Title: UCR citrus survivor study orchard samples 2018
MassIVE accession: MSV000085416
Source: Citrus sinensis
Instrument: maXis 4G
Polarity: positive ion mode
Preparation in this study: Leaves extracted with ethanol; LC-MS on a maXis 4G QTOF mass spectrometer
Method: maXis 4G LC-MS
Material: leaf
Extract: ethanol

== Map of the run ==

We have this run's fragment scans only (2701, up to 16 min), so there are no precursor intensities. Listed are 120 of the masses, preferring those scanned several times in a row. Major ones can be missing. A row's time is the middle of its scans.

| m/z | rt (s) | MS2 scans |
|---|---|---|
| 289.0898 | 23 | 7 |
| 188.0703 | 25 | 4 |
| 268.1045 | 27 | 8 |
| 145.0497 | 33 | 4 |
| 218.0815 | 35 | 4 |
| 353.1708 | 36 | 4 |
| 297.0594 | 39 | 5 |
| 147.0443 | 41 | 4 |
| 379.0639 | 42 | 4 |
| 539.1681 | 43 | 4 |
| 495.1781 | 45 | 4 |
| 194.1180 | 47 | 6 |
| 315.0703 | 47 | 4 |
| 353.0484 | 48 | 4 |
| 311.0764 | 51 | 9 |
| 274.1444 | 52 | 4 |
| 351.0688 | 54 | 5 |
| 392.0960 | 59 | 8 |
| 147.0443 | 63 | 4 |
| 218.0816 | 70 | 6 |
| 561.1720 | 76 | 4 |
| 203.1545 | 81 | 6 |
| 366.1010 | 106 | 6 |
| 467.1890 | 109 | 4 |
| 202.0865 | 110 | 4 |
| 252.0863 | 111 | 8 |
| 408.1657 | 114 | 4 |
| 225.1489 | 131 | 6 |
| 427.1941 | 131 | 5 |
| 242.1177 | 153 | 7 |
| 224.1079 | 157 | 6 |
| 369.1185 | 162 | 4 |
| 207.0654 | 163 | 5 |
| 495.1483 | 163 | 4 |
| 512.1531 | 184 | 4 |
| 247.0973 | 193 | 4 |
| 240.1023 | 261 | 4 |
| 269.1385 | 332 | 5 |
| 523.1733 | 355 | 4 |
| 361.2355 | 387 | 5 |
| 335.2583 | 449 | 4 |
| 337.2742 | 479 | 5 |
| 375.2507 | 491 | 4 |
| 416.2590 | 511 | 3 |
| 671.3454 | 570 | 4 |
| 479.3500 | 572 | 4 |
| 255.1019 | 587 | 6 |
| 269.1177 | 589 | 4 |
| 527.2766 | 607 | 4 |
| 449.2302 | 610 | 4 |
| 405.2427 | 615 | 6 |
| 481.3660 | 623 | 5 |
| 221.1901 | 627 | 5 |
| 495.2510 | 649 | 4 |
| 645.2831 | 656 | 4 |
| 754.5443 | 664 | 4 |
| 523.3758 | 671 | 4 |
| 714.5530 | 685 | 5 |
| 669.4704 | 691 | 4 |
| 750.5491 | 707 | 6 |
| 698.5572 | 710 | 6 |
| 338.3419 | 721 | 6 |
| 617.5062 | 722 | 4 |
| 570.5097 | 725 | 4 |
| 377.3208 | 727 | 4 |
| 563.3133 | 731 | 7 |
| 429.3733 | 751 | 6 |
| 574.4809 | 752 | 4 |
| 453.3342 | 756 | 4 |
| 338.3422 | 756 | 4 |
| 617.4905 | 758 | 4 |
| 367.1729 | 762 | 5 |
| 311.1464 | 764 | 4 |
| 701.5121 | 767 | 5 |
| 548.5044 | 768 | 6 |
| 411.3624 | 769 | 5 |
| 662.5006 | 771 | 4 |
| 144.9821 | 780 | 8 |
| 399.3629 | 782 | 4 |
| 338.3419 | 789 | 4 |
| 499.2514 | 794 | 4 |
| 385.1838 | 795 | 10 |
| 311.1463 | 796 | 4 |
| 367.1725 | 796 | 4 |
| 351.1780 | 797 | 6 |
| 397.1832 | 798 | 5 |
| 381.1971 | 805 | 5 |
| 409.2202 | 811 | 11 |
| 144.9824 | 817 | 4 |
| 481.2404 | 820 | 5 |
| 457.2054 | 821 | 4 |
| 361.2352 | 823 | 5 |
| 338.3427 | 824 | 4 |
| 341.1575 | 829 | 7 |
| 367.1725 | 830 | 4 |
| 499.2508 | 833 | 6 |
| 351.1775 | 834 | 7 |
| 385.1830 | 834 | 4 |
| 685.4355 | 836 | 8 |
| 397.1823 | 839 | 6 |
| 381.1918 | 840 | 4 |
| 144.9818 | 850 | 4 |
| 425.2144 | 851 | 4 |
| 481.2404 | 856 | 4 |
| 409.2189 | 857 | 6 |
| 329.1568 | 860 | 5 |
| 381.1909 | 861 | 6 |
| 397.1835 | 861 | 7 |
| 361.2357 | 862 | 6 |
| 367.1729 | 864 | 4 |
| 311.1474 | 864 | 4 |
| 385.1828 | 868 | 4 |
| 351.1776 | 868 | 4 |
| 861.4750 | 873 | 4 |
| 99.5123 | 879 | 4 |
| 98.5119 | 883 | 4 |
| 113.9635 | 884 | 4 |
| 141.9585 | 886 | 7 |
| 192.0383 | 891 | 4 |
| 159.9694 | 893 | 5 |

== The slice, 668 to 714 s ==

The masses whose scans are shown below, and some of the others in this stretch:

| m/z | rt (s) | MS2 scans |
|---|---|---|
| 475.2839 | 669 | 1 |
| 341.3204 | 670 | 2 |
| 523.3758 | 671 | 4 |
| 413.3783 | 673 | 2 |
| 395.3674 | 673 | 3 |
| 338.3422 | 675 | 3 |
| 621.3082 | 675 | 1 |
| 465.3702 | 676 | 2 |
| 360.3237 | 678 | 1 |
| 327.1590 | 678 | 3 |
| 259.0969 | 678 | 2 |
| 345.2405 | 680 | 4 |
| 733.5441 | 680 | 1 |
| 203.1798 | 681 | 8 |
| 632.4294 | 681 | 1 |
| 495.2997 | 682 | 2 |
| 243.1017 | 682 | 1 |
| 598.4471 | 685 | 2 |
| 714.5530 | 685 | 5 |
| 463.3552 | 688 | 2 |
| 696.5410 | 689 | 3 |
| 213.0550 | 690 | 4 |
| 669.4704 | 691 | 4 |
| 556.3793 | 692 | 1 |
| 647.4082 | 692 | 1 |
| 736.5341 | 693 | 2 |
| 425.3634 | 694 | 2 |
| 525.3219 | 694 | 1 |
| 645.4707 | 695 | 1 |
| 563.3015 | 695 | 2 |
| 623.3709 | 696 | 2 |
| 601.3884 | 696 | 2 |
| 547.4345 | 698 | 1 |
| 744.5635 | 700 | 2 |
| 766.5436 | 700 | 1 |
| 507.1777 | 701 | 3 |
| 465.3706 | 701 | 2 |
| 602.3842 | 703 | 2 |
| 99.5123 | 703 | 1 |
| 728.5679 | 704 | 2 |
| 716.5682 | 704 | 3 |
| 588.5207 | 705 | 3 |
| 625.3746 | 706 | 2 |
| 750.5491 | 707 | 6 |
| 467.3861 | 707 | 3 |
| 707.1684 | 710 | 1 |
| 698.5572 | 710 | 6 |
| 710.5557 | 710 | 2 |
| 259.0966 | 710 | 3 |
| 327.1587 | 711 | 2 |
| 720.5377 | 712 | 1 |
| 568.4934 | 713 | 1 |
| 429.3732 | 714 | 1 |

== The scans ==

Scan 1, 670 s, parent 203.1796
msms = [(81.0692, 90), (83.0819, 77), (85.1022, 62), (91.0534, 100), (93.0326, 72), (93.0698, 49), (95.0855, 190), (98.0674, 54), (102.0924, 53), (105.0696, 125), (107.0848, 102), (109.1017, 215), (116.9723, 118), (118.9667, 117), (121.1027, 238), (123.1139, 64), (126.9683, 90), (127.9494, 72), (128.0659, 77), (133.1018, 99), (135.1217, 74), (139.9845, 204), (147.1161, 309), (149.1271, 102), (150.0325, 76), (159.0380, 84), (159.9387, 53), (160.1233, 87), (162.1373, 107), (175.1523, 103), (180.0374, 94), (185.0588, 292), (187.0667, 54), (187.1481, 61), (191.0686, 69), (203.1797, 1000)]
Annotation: Neutral losses: C4H8 to 147.1161. Ion formula C15H23+; adduct and structure open.

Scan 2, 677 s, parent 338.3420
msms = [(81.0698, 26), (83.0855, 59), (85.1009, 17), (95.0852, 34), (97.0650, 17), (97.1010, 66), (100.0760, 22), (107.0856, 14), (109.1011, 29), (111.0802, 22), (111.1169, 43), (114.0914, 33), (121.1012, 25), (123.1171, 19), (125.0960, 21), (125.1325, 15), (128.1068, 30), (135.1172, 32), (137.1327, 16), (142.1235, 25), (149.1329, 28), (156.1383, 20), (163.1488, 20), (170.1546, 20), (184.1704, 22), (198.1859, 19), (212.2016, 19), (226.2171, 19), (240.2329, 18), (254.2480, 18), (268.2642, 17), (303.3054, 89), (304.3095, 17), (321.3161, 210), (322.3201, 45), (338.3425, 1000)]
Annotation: [M+H]+ of FA 22:1 amide, C22H43NO; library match, given at the level the spectrum supports. Double-bond position and branching are not determined. (fatty acid amide)

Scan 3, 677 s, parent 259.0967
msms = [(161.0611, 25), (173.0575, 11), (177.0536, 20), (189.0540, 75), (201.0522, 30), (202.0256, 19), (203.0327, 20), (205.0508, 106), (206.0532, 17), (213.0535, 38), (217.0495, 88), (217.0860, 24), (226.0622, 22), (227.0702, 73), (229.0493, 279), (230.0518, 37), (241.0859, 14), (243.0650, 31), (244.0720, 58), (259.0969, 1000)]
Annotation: Ion formula C15H15O4+; adduct and structure open. (p = 1.00) Likely class: Coumarins and derivatives.

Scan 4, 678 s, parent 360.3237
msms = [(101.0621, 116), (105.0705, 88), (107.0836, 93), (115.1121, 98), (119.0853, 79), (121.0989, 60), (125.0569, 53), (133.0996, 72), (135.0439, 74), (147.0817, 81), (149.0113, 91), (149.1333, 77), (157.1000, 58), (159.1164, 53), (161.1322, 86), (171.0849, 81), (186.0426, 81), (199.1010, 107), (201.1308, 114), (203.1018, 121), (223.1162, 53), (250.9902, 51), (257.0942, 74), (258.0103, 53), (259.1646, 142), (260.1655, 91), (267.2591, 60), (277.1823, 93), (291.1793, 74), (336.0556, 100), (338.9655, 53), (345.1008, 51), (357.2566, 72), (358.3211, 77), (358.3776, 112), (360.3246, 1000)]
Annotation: Appears at about the same time as scan 2, and the two masses fit one molecule, C22H43NO, as [M+H]+ there and [M+Na]+ here. The ion is then C22H43NNaO+.

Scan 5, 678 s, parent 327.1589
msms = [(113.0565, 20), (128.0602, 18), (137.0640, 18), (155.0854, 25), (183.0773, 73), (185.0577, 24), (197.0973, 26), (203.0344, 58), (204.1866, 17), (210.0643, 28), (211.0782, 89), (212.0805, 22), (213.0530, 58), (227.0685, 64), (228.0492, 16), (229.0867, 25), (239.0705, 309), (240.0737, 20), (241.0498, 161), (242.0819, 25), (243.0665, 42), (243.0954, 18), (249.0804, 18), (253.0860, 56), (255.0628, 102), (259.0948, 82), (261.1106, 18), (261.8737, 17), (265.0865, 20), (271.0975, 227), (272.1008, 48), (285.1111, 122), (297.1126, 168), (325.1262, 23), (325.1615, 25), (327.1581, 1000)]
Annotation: Likely formula C20H22O4 ([M+H]+, ion C20H23O4+). (p = 0.96).
Possible structures for C20H22O4 [M+H]+ (probability): Dentatin, C=CC(C)(C)c1c2c(c(OC)c3ccc(=O)oc13)C=CC(C)(C)O2, p=0.29; C=CC(C)(C)c1c(OC)c2c(c3ccc(=O)oc13)OC(C)(C)C=C2, p=0.17; other, p=0.54

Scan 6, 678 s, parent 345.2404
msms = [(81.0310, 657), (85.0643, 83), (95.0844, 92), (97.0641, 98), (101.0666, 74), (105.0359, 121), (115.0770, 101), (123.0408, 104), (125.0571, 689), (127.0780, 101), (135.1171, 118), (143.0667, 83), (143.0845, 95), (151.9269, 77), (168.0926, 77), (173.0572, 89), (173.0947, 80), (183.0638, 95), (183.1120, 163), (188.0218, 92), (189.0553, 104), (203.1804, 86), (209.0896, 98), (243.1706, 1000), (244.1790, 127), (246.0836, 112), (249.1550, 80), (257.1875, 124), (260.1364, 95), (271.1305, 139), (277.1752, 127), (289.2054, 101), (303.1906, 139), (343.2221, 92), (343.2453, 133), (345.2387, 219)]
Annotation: Best ion formula, uncertain: C20H34NaO3+. (p = 0.60)

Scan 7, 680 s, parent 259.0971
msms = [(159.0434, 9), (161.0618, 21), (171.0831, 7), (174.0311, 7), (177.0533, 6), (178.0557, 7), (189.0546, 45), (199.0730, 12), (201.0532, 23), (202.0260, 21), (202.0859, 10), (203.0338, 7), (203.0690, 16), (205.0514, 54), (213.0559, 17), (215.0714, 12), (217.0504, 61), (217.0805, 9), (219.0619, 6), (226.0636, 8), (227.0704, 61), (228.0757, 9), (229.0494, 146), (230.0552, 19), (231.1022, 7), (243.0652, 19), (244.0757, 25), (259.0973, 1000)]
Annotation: Likely formula C15H14O4 ([M+H]+, ion C15H15O4+). (p = 0.90). Likely class: Coumarins and derivatives.
Possible structures for C15H14O4 [M+H]+ (probability): Xanthoxyletin, COc1c2c(cc3oc(=O)ccc13)OC(C)(C)C=C2, p=0.24; 5-Methoxyseselin, COc1cc2c(c3oc(=O)ccc13)C=CC(C)(C)O2, p=0.07; other, p=0.69

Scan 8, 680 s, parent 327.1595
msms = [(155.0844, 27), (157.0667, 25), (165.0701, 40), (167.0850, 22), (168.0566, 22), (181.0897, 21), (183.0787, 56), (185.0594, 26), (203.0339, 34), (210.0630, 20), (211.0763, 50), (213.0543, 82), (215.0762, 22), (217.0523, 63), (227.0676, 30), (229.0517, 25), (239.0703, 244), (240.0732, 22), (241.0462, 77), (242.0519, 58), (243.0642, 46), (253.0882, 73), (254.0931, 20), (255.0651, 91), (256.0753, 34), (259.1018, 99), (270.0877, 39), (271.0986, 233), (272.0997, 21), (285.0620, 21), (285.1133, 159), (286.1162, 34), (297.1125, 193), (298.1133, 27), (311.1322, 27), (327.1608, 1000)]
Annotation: Likely formula C20H22O4 ([M+H]+, ion C20H23O4+). (p = 0.97).
Possible structures for C20H22O4 [M+H]+ (probability): Dentatin, C=CC(C)(C)c1c2c(c(OC)c3ccc(=O)oc13)C=CC(C)(C)O2, p=0.29; C=CC(C)(C)c1c(OC)c2c(c3ccc(=O)oc13)OC(C)(C)C=C2, p=0.17; other, p=0.54

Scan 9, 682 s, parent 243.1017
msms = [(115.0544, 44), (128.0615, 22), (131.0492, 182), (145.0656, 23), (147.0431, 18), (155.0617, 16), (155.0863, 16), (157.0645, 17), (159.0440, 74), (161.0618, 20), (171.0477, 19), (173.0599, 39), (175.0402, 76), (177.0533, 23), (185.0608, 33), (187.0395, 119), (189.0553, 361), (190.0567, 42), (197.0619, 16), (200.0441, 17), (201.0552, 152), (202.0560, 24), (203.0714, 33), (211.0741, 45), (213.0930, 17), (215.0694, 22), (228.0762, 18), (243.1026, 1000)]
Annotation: Ion formula C15H15O3+; adduct and structure open. (p = 1.00) Likely class: Coumarins and derivatives.

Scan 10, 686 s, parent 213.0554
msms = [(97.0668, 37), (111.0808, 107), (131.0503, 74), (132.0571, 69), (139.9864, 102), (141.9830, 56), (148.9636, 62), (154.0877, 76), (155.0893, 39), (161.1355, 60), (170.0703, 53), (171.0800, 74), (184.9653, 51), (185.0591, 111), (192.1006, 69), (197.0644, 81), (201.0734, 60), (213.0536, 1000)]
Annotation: Neutral losses: CO to 185.0591. Best ion formula, uncertain: C13H9O3+. A better scan would help confirm this.

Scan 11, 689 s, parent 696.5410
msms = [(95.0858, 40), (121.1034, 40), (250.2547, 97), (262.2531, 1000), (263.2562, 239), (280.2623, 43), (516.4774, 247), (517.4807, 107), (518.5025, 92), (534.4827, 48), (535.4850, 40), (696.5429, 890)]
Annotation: Ion formula C40H74NO8+; adduct and structure open. (p = 1.00) Likely class: Sphingolipids.

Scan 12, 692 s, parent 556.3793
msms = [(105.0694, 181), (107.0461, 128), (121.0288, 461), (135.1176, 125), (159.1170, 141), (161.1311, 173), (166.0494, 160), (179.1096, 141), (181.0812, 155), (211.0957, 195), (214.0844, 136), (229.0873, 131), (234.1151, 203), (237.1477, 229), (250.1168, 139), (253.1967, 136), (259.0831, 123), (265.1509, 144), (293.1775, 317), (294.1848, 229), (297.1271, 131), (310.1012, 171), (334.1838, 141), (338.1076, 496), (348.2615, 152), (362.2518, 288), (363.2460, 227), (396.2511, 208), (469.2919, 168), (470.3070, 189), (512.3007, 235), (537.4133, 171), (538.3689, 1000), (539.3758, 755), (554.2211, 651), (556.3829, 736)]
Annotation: Neutral losses: H2O to 538.3689. Low-mass fragments fit 159.1170 C12H15+, 135.1176 C10H15+, 105.0694 C8H9+.

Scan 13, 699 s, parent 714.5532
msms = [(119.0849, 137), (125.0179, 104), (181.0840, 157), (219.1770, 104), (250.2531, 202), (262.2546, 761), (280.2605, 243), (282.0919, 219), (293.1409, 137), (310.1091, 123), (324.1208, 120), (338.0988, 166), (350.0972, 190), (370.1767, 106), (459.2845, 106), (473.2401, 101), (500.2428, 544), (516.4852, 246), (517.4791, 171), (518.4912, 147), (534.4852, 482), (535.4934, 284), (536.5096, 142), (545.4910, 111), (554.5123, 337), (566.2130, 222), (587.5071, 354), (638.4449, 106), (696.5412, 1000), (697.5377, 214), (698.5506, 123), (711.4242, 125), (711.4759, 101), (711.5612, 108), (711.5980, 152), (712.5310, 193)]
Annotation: Neutral losses: H2O to 696.5412. Likely the lipid HexCer 34:2;O3 (C40H75NO9, [M+H]+).

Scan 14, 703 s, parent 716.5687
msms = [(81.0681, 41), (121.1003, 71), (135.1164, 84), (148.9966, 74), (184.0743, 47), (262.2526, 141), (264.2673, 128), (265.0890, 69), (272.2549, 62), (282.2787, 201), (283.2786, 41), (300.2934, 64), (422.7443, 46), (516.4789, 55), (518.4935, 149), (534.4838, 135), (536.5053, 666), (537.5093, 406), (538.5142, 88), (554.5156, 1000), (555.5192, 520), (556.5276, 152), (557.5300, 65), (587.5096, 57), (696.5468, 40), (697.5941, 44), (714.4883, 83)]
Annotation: Lipid HexCer 34:0;O4 (C40H79NO10, [M+H-H2O]+); chains and positions are not fixed. (p = 0.93)

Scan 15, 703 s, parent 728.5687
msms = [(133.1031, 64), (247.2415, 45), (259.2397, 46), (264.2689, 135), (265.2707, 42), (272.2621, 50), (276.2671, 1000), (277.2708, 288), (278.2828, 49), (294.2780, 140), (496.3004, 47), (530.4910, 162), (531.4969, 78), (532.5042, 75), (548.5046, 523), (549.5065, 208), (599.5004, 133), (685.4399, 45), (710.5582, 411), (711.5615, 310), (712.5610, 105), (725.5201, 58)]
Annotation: Lipid HexCer 35:2;O3 (C41H77NO9, [M+H]+); chains and positions are not fixed. (p = 0.95)

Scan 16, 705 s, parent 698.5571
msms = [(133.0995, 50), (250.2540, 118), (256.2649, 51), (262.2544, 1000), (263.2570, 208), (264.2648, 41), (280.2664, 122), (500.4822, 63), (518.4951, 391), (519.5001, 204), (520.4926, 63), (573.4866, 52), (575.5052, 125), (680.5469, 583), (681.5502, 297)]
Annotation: Likely formula C40H75NO8 ([M+H]+, ion C40H76NO8+). (p = 0.95) Likely class: Sphingolipids.

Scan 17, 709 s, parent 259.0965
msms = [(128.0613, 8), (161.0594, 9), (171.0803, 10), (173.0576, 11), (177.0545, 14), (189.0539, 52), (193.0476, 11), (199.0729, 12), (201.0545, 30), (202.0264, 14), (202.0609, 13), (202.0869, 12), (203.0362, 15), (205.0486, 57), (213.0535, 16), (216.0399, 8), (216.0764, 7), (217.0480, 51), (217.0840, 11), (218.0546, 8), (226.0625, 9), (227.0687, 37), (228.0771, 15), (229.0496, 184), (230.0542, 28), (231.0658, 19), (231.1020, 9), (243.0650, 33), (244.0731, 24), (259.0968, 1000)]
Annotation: Ion formula C15H15O4+; adduct and structure open. (p = 1.00) Likely class: Coumarins and derivatives.

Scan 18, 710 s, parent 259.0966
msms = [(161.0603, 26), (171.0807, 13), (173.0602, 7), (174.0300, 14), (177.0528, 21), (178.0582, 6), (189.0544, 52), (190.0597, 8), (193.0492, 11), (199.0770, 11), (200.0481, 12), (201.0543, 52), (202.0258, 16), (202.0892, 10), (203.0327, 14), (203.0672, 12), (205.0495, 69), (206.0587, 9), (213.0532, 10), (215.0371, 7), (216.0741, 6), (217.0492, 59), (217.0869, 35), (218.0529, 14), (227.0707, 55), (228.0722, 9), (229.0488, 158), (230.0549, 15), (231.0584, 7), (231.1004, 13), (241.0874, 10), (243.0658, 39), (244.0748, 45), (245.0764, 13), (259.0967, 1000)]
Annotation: Ion formula C15H15O4+; adduct and structure open. (p = 1.00) Likely class: Coumarins and derivatives.

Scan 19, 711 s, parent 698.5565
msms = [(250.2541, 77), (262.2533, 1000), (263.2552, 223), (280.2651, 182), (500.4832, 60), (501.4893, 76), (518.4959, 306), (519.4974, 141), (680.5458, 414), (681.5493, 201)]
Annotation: Likely formula C40H75NO8 ([M+H]+, ion C40H76NO8+). (p = 0.98) Likely class: Sphingolipids.

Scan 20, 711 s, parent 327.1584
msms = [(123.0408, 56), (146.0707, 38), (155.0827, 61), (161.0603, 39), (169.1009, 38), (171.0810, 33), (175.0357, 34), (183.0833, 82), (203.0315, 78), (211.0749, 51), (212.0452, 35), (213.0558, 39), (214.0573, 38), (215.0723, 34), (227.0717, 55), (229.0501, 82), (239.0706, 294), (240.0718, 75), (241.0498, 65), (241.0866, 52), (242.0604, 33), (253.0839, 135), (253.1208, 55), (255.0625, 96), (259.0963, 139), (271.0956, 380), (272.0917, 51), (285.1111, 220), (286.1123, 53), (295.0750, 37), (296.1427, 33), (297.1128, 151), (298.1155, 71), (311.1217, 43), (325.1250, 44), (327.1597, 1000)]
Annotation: Likely formula C20H22O4 ([M+H]+, ion C20H23O4+). (p = 0.95).
Possible structures for C20H22O4 [M+H]+ (probability): Dentatin, C=CC(C)(C)c1c2c(c(OC)c3ccc(=O)oc13)C=CC(C)(C)O2, p=0.29; C=CC(C)(C)c1c(OC)c2c(c3ccc(=O)oc13)OC(C)(C)C=C2, p=0.17; other, p=0.54

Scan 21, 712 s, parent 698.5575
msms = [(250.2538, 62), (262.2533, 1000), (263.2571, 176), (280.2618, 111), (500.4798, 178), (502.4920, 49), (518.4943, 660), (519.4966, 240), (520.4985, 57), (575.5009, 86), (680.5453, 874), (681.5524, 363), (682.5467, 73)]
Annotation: Likely formula C40H75NO8 ([M+H]+, ion C40H76NO8+). (p = 0.96) Likely class: Sphingolipids.

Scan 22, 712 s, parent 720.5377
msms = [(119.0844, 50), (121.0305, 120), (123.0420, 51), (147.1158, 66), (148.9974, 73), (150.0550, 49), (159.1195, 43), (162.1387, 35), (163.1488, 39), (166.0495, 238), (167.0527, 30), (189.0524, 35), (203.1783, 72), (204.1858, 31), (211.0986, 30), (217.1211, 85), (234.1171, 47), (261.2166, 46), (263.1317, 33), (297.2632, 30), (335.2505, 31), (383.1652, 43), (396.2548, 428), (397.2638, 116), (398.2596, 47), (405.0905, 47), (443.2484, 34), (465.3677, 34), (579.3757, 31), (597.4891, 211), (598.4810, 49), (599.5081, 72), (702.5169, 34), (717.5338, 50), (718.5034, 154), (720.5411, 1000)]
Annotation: Comes out with scan 16, and together they fit one molecule, C40H75NO8, as [M+H]+ there and [M+Na]+ here. Likely the lipid HexCer 34:2;O2 (C40H75NO8, [M+Na]+). This ion alone may not settle the call. (p = 0.82)

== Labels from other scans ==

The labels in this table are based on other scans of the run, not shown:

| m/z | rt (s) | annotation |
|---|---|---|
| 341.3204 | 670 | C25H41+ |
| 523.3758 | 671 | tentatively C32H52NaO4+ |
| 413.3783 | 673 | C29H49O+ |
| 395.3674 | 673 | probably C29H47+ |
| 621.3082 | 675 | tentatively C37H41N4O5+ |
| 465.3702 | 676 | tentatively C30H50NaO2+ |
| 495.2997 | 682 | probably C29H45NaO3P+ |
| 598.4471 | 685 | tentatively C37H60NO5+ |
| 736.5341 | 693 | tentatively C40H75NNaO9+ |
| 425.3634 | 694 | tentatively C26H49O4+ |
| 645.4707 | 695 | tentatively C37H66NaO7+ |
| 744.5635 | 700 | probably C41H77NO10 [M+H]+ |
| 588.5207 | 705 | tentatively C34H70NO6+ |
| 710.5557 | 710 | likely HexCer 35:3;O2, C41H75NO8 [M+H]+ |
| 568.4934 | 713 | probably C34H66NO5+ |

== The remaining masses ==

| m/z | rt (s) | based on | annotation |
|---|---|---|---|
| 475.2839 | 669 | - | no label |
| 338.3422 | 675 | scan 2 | putatively FA 22:1 amide, C22H43NO [M+H]+, usually a lab contaminant |
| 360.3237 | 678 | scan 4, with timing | probably [M+Na]+ of the molecule that gives 338.3422 (putatively FA 22:1 amide), usually a lab contaminant |
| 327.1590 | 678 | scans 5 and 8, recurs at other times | probably C20H22O4 [M+H]+ (perhaps background, or a peak's tail) |
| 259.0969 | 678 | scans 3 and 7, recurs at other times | probably C15H14O4 [M+H]+ (perhaps background, or a peak's tail) |
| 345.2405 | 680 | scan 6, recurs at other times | tentatively C20H34NaO3+ (perhaps background, or a peak's tail) |
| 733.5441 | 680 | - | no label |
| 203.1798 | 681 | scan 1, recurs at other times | probably C15H23+ (perhaps background, or a peak's tail) |
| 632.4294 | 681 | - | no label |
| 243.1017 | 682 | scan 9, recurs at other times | C15H15O3+ (perhaps background, or a peak's tail) |
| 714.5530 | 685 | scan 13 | likely HexCer 34:2;O3, C40H75NO9 [M+H]+ |
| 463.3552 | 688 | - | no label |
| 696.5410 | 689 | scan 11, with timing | probably [M+H-H2O]+ of the molecule that gives 714.5530 (likely HexCer 34:2;O3) |
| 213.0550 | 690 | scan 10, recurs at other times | tentatively C13H9O3+ (perhaps background, or a peak's tail) |
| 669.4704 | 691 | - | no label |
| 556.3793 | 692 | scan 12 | no label |
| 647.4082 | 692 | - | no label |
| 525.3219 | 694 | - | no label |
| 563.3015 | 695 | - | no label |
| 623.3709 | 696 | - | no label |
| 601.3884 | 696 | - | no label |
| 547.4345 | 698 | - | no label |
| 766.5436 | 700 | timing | probably [M+Na]+ of the molecule that gives 744.5635 (C41H77NO10) |
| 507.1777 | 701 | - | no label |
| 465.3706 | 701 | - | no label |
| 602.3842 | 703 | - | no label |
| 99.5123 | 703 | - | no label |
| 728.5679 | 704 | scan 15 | HexCer 35:2;O3, C41H77NO9 [M+H]+ |
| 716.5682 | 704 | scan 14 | HexCer 34:0;O4, C40H79NO10 [M+H-H2O]+ |
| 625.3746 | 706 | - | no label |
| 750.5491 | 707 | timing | probably [M+Na]+ of the molecule that gives 728.5679 (HexCer 35:2;O3) |
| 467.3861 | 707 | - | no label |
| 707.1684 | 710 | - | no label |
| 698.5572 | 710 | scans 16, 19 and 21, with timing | probably [M+H]+ of the molecule that gives 720.5377 (likely HexCer 34:2;O2) |
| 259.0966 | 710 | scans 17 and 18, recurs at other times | C15H15O4+ (perhaps background, or a peak's tail) |
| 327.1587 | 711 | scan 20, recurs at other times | probably C20H22O4 [M+H]+ (perhaps background, or a peak's tail) |
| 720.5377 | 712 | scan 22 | likely HexCer 34:2;O2, C40H75NO8 [M+Na]+ |
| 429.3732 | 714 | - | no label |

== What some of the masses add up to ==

- At 675 s, 2 masses probably come from one molecule, putatively FA 22:1 amide (C22H43NO), usually a lab contaminant: 338.3422 [M+H]+ and 360.3237 [M+Na]+.
- At 685 s, 2 masses probably come from one molecule, likely HexCer 34:2;O3 (C40H75NO9): 714.5530 [M+H]+ and 696.5410 [M+H-H2O]+.
- At 700 s, 2 masses probably come from one molecule, C41H77NO10: 744.5635 [M+H]+ and 766.5436 [M+Na]+.
- At 704 s, 2 masses probably come from one molecule, HexCer 35:2;O3 (C41H77NO9): 728.5679 [M+H]+ and 750.5491 [M+Na]+.
- At 712 s, 2 masses probably come from one molecule, likely HexCer 34:2;O2 (C40H75NO8): 720.5377 [M+Na]+ and 698.5572 [M+H]+.